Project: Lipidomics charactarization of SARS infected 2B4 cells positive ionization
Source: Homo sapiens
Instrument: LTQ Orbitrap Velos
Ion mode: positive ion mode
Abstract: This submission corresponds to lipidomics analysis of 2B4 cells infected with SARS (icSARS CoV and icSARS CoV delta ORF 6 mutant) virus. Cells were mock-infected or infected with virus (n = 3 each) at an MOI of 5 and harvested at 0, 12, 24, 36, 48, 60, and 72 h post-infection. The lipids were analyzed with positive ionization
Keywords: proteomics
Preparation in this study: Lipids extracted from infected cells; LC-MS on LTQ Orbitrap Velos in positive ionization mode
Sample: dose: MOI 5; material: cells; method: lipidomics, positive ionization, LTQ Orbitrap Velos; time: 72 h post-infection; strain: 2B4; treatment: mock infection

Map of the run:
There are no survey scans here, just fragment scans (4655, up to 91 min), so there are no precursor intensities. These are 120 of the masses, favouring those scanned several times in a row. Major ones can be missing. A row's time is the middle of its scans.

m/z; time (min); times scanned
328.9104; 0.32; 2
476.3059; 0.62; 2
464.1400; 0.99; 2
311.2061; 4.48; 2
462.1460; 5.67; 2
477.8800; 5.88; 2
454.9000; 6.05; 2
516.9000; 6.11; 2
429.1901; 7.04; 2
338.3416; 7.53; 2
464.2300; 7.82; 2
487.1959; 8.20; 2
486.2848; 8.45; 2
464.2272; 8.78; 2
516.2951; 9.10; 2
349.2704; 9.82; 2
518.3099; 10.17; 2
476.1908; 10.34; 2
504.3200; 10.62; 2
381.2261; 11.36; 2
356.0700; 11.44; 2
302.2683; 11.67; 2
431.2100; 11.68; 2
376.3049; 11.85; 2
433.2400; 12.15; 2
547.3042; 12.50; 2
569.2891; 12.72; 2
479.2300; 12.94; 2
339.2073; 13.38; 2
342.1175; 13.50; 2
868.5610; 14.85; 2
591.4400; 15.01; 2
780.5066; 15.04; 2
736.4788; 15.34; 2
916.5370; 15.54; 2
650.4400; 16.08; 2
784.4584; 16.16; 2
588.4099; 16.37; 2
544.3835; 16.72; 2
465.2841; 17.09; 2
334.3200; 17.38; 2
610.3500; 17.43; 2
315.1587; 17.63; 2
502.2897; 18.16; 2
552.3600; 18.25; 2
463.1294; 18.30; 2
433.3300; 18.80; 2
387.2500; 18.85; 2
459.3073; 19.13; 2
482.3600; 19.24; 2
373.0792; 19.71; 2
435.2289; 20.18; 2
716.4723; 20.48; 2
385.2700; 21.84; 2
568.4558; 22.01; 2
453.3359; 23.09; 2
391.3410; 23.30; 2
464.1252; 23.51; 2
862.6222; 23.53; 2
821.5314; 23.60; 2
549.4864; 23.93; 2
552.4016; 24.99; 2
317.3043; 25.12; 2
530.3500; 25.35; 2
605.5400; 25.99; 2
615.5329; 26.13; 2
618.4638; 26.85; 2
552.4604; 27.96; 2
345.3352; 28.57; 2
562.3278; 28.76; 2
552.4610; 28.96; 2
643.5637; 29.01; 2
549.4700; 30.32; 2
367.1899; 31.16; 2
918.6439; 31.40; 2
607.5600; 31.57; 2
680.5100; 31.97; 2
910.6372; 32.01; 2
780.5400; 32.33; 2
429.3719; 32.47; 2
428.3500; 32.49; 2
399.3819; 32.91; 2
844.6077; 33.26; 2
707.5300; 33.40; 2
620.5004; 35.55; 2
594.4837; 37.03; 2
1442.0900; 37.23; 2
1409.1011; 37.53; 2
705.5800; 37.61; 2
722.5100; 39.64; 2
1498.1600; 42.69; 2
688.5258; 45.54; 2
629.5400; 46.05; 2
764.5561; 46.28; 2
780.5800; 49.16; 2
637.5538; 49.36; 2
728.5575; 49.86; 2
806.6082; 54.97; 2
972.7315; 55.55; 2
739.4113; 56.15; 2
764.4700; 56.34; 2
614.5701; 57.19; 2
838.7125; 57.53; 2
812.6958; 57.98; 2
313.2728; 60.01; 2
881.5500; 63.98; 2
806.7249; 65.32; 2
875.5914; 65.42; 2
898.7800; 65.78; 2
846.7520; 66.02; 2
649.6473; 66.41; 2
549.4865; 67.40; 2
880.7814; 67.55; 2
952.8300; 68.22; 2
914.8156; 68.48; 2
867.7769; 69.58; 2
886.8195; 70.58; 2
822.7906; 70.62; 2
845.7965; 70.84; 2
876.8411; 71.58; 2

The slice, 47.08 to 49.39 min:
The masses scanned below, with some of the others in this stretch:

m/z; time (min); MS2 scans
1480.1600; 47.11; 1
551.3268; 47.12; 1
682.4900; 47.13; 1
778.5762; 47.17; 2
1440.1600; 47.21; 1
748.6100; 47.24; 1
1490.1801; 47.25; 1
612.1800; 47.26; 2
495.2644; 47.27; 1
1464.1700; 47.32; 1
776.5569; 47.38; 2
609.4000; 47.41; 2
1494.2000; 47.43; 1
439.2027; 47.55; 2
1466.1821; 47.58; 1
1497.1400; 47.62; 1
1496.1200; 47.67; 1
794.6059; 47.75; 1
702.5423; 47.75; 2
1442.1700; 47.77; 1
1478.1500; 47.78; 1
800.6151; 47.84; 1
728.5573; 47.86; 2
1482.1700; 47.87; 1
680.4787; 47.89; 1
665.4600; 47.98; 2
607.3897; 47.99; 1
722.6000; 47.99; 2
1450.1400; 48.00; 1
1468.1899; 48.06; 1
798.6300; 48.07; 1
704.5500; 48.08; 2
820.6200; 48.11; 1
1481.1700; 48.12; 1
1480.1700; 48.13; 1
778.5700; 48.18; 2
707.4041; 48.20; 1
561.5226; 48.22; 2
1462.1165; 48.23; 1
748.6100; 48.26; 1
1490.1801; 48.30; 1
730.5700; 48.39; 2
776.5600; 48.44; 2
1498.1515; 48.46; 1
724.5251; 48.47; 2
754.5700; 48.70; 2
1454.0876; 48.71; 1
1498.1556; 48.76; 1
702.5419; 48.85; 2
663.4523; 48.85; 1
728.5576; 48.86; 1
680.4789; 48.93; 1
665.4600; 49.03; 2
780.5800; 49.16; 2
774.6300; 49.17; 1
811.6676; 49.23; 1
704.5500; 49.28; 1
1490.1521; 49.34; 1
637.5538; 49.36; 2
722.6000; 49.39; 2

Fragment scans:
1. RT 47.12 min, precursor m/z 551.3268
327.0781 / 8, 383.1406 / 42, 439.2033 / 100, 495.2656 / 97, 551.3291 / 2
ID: [M+H]+ of C34H47O4P; a weak lead is bis(2,4-ditert-butylphenyl) phenyl phosphate, CC(C)(C)c1ccc(OP(=O)(Oc2ccccc2)Oc2ccc(C(C)(C)C)cc2C(C)(C)C)c(C(C)(C)C)c1 or something close to it. Likely class: Organic phosphoric acids and derivatives.
Candidates for C34H47O4P [M+H]+, with the chance of each:
- bis(2,4-ditert-butylphenyl) phenyl phosphate, CC(C)(C)c1ccc(OP(=O)(Oc2ccccc2)Oc2ccc(C(C)(C)C)cc2C(C)(C)C)c(C(C)(C)C)c1: 34%
- none of these: 66%
Assigned peaks:
- 551.3291 C34H48O4P+ (precursor)
- 495.2656 C30H40O4P+ (loss of C4H8)
- 439.2033 C26H32O4P+ (loss of C8H16)
- 383.1406 C22H24O4P+ (loss of C12H24)
- 327.0781 C18H16O4P+

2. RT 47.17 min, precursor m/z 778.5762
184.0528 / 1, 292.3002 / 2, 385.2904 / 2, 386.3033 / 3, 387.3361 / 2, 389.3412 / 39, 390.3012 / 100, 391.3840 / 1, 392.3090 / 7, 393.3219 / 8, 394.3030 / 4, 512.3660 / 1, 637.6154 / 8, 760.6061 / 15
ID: Ion formula C45H81NO7P+; adduct and structure open. Likely class: Glycerophospholipids. This scan alone may not settle the call.
Assigned peaks:
- 390.3012 C24H40NO3+
- 389.3412 C26H45O2+

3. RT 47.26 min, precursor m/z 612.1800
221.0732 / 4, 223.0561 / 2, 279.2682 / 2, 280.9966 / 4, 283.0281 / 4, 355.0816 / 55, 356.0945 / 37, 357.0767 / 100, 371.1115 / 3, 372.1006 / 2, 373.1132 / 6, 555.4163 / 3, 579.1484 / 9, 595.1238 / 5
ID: Reads as siloxane background ion. This scan alone may not settle the call.

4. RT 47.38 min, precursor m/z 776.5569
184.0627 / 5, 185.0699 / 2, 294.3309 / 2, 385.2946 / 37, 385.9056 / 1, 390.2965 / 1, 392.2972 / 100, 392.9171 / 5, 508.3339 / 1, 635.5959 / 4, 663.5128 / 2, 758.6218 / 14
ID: Ion formula probably C45H79NO7P+. This scan alone may not settle the call.

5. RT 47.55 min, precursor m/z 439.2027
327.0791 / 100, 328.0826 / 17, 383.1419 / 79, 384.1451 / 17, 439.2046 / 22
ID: C26H32O4P+; most likely C26H31O4P as [M+H]+. No structure assigned.
Assigned peaks:
- 439.2046 C26H32O4P+ (precursor)
- 383.1419 C22H24O4P+ (loss of C4H8)
- 327.0791 C18H16O4P+ (loss of C8H16)

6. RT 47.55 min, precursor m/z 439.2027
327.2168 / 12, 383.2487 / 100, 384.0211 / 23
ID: Ion formula probably C26H32O4P+. This scan alone may not settle the call. Some main peaks are unassigned, so the spectrum may be mixed.

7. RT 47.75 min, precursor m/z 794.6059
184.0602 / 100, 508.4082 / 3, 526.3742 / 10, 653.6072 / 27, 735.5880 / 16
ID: C46H85NO7P+; most likely C46H84NO7P as [M+H]+. No structure assigned. This scan alone may not settle the call.
Assigned peaks:
- 735.5880 C44H82NO5P+•
- 184.0602 C8H10NO4+

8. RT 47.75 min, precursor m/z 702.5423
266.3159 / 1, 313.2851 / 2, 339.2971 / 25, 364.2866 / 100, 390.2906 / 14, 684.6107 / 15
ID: Ion formula probably C39H77NO7P+. This scan alone may not settle the call.

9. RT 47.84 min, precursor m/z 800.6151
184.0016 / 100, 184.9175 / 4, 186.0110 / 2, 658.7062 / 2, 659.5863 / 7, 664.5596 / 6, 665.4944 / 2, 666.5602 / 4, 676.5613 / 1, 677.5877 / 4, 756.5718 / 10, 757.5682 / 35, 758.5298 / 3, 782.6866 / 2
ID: Ion formula probably C45H87NO8P+. This scan alone may not settle the call.

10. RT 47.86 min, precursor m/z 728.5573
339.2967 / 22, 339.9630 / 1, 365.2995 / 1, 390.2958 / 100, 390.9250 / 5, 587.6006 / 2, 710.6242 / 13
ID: Ion formula probably C41H79NO7P+. This scan alone may not settle the call.

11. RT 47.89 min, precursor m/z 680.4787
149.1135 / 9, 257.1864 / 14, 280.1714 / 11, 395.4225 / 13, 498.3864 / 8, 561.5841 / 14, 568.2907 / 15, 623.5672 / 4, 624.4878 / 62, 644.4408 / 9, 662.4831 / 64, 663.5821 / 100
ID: Ion formula probably C42H67NO4P+. Another ion of the same compound would help confirm this. Some main peaks are unassigned, so the spectrum may be mixed.

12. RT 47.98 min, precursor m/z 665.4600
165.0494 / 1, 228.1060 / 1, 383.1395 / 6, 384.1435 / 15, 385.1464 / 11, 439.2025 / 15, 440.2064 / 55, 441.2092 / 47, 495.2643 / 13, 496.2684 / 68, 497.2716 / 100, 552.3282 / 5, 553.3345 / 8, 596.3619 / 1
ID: Ion formula probably C42H64O4P+. The selected precursor is its M+2 isotope peak.

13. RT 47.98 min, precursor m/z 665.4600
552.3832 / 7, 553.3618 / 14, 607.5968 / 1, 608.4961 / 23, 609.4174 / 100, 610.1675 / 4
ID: Ion formula probably C42H64O4P+. The selected precursor is its M+2 isotope peak.

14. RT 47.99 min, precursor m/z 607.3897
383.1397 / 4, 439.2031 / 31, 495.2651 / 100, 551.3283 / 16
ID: C38H56O4P+; most likely C38H55O4P as [M+H]+. No structure assigned. Likely class: Organic phosphoric acids and derivatives.
Candidates for C38H55O4P [M+H]+, with the chance of each:
- CC(C)(C)c1ccc(OP(=O)(Oc2ccc(C(C)(C)C)cc2C(C)(C)C)Oc2ccc(C(C)(C)C)cc2C(C)(C)C)cc1 (in silico): 16%
- (2-tert-butylphenyl) bis(2,4-ditert-butylphenyl) phosphate, CC(C)(C)c1ccc(OP(=O)(Oc2ccccc2C(C)(C)C)Oc2ccc(C(C)(C)C)cc2C(C)(C)C)c(C(C)(C)C)c1: 4%
- none of these: 80%
Assigned peaks:
- 551.3283 C34H48O4P+ (loss of C4H8)
- 495.2651 C30H40O4P+ (loss of C8H16)
- 439.2031 C26H32O4P+ (loss of C12H24)
- 383.1397 C22H24O4P+

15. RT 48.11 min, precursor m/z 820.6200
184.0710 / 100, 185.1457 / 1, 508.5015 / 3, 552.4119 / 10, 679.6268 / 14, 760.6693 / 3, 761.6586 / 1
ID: Ion formula probably C48H87NO7P+.

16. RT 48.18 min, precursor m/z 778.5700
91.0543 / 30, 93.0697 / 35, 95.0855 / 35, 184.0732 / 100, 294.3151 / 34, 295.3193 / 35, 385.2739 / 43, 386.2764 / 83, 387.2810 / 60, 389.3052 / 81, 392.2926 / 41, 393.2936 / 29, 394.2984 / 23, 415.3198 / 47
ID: Ion formula probably C45H81NO7P+.
Assigned peaks:
- 415.3198 C27H43O3+
- 389.3052 C25H41O3+
- 385.2739 C25H37O3+
- 294.3151 C20H40N+
- 184.0732 C5H15NO4P+
- 95.0855 C7H11+
- 93.0697 C7H9+
- 91.0543 C7H7+

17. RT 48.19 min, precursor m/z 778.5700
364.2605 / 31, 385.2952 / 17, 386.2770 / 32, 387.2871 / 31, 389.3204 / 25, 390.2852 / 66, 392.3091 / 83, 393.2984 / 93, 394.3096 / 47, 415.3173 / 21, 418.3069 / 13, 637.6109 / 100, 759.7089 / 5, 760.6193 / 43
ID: Ion formula probably C45H81NO7P+. This scan alone may not settle the call.
Assigned peaks:
- 418.3069 C22H45NO4P+
- 393.2984 C24H41O4+
- 389.3204 C29H41+
- 387.2871 C25H39O3+
- 364.2605 C18H39NO4P+

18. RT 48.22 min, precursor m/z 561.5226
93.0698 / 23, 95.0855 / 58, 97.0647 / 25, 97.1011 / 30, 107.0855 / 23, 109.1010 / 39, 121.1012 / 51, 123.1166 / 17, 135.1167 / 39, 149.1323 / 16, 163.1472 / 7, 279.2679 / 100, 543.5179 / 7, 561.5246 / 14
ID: C37H69O3+; most likely C37H68O3 as [M+H]+. No structure assigned.
Assigned peaks:
- 561.5246 C37H69O3+ (precursor)
- 279.2679 C19H35O+
- 163.1472 C12H19+
- 149.1323 C11H17+
- 135.1167 C10H15+
- 123.1166 C9H15+
- 121.1012 C9H13+
- 109.1010 C8H13+
- 107.0855 C8H11+
- 97.1011 C7H13+
- 97.0647 C6H9O+
- 95.0855 C7H11+
- 93.0698 C7H9+

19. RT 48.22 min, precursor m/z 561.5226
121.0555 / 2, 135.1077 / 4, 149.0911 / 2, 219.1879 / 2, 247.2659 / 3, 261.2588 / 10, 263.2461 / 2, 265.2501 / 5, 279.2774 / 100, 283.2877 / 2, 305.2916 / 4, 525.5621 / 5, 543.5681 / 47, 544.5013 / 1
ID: Ion formula probably C37H69O3+. This scan alone may not settle the call. Some main peaks are unassigned, so the spectrum may be mixed.

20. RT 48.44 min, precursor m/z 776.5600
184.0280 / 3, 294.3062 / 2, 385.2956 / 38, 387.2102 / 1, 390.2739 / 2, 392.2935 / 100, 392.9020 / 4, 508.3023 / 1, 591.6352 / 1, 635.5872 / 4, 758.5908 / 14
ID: Ion formula probably C45H79NO7P+.

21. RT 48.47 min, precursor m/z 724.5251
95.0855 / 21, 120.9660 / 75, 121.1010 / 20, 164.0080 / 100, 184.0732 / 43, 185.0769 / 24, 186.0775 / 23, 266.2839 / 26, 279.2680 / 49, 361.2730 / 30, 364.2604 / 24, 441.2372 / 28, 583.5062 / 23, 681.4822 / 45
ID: Ion formula C39H76NNaO7P+; adduct and structure open. Likely class: Glycerophospholipids.
Assigned peaks:
- 681.4822 C37H71NaO7P+ (loss of C2H5N)
- 583.5062 C37H68NaO3+ (loss of C2H8NO4P)
- 441.2372 C21H39NaO6P+
- 279.2680 C19H35O+
- 266.2839 C18H36N+
- 164.0080 C2H8NNaO4P+
- 121.1010 C9H13+
- 95.0855 C7H11+

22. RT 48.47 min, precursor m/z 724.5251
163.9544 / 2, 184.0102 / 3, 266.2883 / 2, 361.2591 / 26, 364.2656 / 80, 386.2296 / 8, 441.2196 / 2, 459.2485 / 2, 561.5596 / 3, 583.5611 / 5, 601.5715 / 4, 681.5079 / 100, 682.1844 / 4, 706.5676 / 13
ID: Ion formula probably C41H75NO7P+. This scan alone may not settle the call.

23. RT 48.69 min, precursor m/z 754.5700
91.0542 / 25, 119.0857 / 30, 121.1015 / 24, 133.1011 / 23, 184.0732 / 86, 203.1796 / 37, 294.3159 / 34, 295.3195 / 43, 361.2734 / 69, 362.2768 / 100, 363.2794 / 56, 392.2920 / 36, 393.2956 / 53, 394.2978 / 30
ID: Ion formula probably C43H81NO7P+. This scan alone may not settle the call.
Assigned peaks:
- 392.2920 C20H43NO4P+
- 361.2734 C23H37O3+
- 294.3159 C20H40N+
- 203.1796 C15H23+
- 184.0732 C5H15NO4P+
- 133.1011 C10H13+
- 121.1015 C9H13+
- 119.0857 C9H11+
- 91.0542 C7H7+

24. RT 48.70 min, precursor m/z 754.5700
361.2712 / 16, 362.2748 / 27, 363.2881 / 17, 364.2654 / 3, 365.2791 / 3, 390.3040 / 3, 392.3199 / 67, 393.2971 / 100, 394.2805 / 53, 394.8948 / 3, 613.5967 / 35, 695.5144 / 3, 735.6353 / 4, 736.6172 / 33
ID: Ion formula probably C43H81NO7P+. This scan alone may not settle the call.

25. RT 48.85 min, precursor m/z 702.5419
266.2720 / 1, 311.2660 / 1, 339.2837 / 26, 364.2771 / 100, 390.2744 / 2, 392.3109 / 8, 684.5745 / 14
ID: C39H77NO7P+; most likely C39H76NO7P as [M+H]+. No structure assigned. Likely class: Glycerophospholipids.

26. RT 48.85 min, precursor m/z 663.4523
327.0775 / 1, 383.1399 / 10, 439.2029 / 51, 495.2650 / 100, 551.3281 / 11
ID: [M+H]+ of C42H63O4P; probably Tris(2,4-di-tert-butylphenyl)phosphate, CC(C)(C)c1ccc(OP(=O)(Oc2ccc(C(C)(C)C)cc2C(C)(C)C)Oc2ccc(C(C)(C)C)cc2C(C)(C)C)c(C(C)(C)C)c1 or a near isomer. Likely class: Organic phosphoric acids and derivatives.
Candidates for C42H63O4P [M+H]+, with the chance of each:
- Tris(2,4-di-tert-butylphenyl)phosphate, CC(C)(C)c1ccc(OP(=O)(Oc2ccc(C(C)(C)C)cc2C(C)(C)C)Oc2ccc(C(C)(C)C)cc2C(C)(C)C)c(C(C)(C)C)c1: 43%
- tris(3,5-ditert-butylphenyl) phosphate, CC(C)(C)c1cc(OP(=O)(Oc2cc(C(C)(C)C)cc(C(C)(C)C)c2)Oc2cc(C(C)(C)C)cc(C(C)(C)C)c2)cc(C(C)(C)C)c1: 3%
- none of these: 54%
Assigned peaks:
- 551.3281 C34H48O4P+ (loss of C8H16)
- 495.2650 C30H40O4P+ (loss of C12H24)
- 439.2029 C26H32O4P+
- 383.1399 C22H24O4P+

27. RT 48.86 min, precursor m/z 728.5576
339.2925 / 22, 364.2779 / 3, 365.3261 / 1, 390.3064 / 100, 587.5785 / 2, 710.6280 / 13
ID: Tentatively the lipid PE 36:1 (C41H80NO8P, [M+H-H2O]+). This scan alone may not settle the call.
Assigned peaks:
- 339.2925 C24H37N+•

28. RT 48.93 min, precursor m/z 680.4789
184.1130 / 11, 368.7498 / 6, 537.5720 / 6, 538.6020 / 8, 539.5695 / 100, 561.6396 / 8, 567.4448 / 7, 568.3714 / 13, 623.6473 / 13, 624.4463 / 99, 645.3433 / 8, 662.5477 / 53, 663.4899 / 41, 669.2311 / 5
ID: Ion formula C42H67NO4P+; adduct and structure open. Another ion of the same compound would help confirm this. Some main peaks are unassigned, so the spectrum may be mixed.

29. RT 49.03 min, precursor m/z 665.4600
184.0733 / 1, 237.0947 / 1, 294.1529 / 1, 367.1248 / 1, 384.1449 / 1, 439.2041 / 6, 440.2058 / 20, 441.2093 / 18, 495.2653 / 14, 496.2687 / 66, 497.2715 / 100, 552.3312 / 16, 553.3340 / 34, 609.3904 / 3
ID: Ion formula probably C42H64O4P+. The selected precursor is its M+2 isotope peak.

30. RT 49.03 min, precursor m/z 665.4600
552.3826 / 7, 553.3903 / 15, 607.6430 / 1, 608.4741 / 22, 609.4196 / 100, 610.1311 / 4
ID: [M+H]+ of C42H63O4P; best candidate, uncertain: Tris(2,4-di-tert-butylphenyl)phosphate, CC(C)(C)c1ccc(OP(=O)(Oc2ccc(C(C)(C)C)cc2C(C)(C)C)Oc2ccc(C(C)(C)C)cc2C(C)(C)C)c(C(C)(C)C)c1. The selected precursor is its M+2 isotope peak.

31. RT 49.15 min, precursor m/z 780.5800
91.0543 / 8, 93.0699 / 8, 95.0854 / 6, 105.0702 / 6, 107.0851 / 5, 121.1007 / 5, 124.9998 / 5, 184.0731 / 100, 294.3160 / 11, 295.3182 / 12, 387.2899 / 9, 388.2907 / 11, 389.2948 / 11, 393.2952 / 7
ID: Ion formula probably C45H81NO7P+. The selected precursor is its M+2 isotope peak.

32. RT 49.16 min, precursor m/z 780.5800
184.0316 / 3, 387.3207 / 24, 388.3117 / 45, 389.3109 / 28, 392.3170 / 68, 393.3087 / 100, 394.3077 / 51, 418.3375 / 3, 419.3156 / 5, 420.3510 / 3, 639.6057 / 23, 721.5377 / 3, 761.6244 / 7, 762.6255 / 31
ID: Ion formula probably C45H81NO7P+. The selected precursor is its M+2 isotope peak.

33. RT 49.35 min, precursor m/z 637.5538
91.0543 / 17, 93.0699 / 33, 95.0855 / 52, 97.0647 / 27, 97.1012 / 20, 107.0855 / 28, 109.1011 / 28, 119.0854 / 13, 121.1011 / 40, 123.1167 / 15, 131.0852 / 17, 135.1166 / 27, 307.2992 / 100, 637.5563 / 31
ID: Ion formula probably C43H73O3+.
Assigned peaks:
- 637.5563 C43H73O3+ (precursor)
- 307.2992 C21H39O+
- 135.1166 C10H15+
- 131.0852 C10H11+
- 123.1167 C9H15+
- 121.1011 C9H13+
- 119.0854 C9H11+
- 109.1011 C8H13+
- 107.0855 C8H11+
- 97.1012 C7H13+
- 97.0647 C6H9O+
- 95.0855 C7H11+
- 93.0699 C7H9+
- 91.0543 C7H7+

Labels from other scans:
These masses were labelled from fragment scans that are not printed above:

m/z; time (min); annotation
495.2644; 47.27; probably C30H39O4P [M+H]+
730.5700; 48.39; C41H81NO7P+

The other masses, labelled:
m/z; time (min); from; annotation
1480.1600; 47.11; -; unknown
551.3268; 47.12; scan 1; tentatively bis(2,4-ditert-butylphenyl) phenyl phosphate or an isomer, C34H47O4P [M+H]+, usually a lab contaminant
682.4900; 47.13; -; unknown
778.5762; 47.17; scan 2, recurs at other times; probably C45H81NO7P+ (perhaps background, or a peak's tail)
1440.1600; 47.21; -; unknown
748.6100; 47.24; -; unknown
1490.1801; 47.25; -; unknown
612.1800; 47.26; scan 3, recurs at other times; probably a siloxane background ion (perhaps background, or a peak's tail)
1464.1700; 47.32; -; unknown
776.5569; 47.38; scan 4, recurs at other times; tentatively C45H79NO7P+ (perhaps background, or a peak's tail)
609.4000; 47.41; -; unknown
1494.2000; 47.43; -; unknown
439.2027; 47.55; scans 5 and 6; probably C26H31O4P [M+H]+
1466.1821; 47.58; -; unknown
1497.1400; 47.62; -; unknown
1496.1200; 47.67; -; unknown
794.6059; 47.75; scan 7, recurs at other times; probably C46H84NO7P [M+H]+ (perhaps background, or a peak's tail)
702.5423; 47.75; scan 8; tentatively C39H77NO7P+
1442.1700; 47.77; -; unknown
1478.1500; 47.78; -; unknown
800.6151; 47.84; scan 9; tentatively C45H87NO8P+
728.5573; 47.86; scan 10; tentatively C41H79NO7P+
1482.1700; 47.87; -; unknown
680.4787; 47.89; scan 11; tentatively C42H67NO4P+ (the spectrum may be mixed)
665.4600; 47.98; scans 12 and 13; perhaps an isotope peak of C42H64O4P+
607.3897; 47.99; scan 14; probably C38H55O4P [M+H]+
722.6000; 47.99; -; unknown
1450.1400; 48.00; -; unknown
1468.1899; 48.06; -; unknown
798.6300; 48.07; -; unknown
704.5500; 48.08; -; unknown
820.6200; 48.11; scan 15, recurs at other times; tentatively C48H87NO7P+ (perhaps background, or a peak's tail)
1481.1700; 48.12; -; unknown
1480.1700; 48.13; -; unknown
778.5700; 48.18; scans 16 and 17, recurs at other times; tentatively C45H81NO7P+ (perhaps background, or a peak's tail)
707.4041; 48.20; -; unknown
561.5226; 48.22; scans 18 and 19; probably C37H68O3 [M+H]+
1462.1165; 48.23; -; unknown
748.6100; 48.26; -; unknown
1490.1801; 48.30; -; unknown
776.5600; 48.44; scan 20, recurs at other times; tentatively C45H79NO7P+ (perhaps background, or a peak's tail)
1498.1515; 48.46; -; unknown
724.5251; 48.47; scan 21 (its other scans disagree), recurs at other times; C39H76NNaO7P+ (perhaps background, or a peak's tail)
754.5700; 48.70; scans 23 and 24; tentatively C43H81NO7P+
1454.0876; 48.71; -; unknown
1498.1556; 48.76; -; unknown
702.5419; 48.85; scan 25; probably C39H76NO7P [M+H]+
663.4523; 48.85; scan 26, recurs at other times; likely Tris(2,4-di-tert-butylphenyl)phosphate or an isomer, C42H63O4P [M+H]+, usually a lab contaminant (perhaps background, or a peak's tail)
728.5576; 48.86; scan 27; tentatively PE 36:1, C41H80NO8P [M+H-H2O]+
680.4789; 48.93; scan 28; probably C42H67NO4P+ (the spectrum may be mixed)
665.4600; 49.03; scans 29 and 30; perhaps an isotope peak of C42H64O4P+
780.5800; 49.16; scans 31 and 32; perhaps an isotope peak of C45H81NO7P+
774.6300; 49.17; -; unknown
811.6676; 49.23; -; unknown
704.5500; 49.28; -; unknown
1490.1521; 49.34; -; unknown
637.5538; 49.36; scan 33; tentatively C43H73O3+
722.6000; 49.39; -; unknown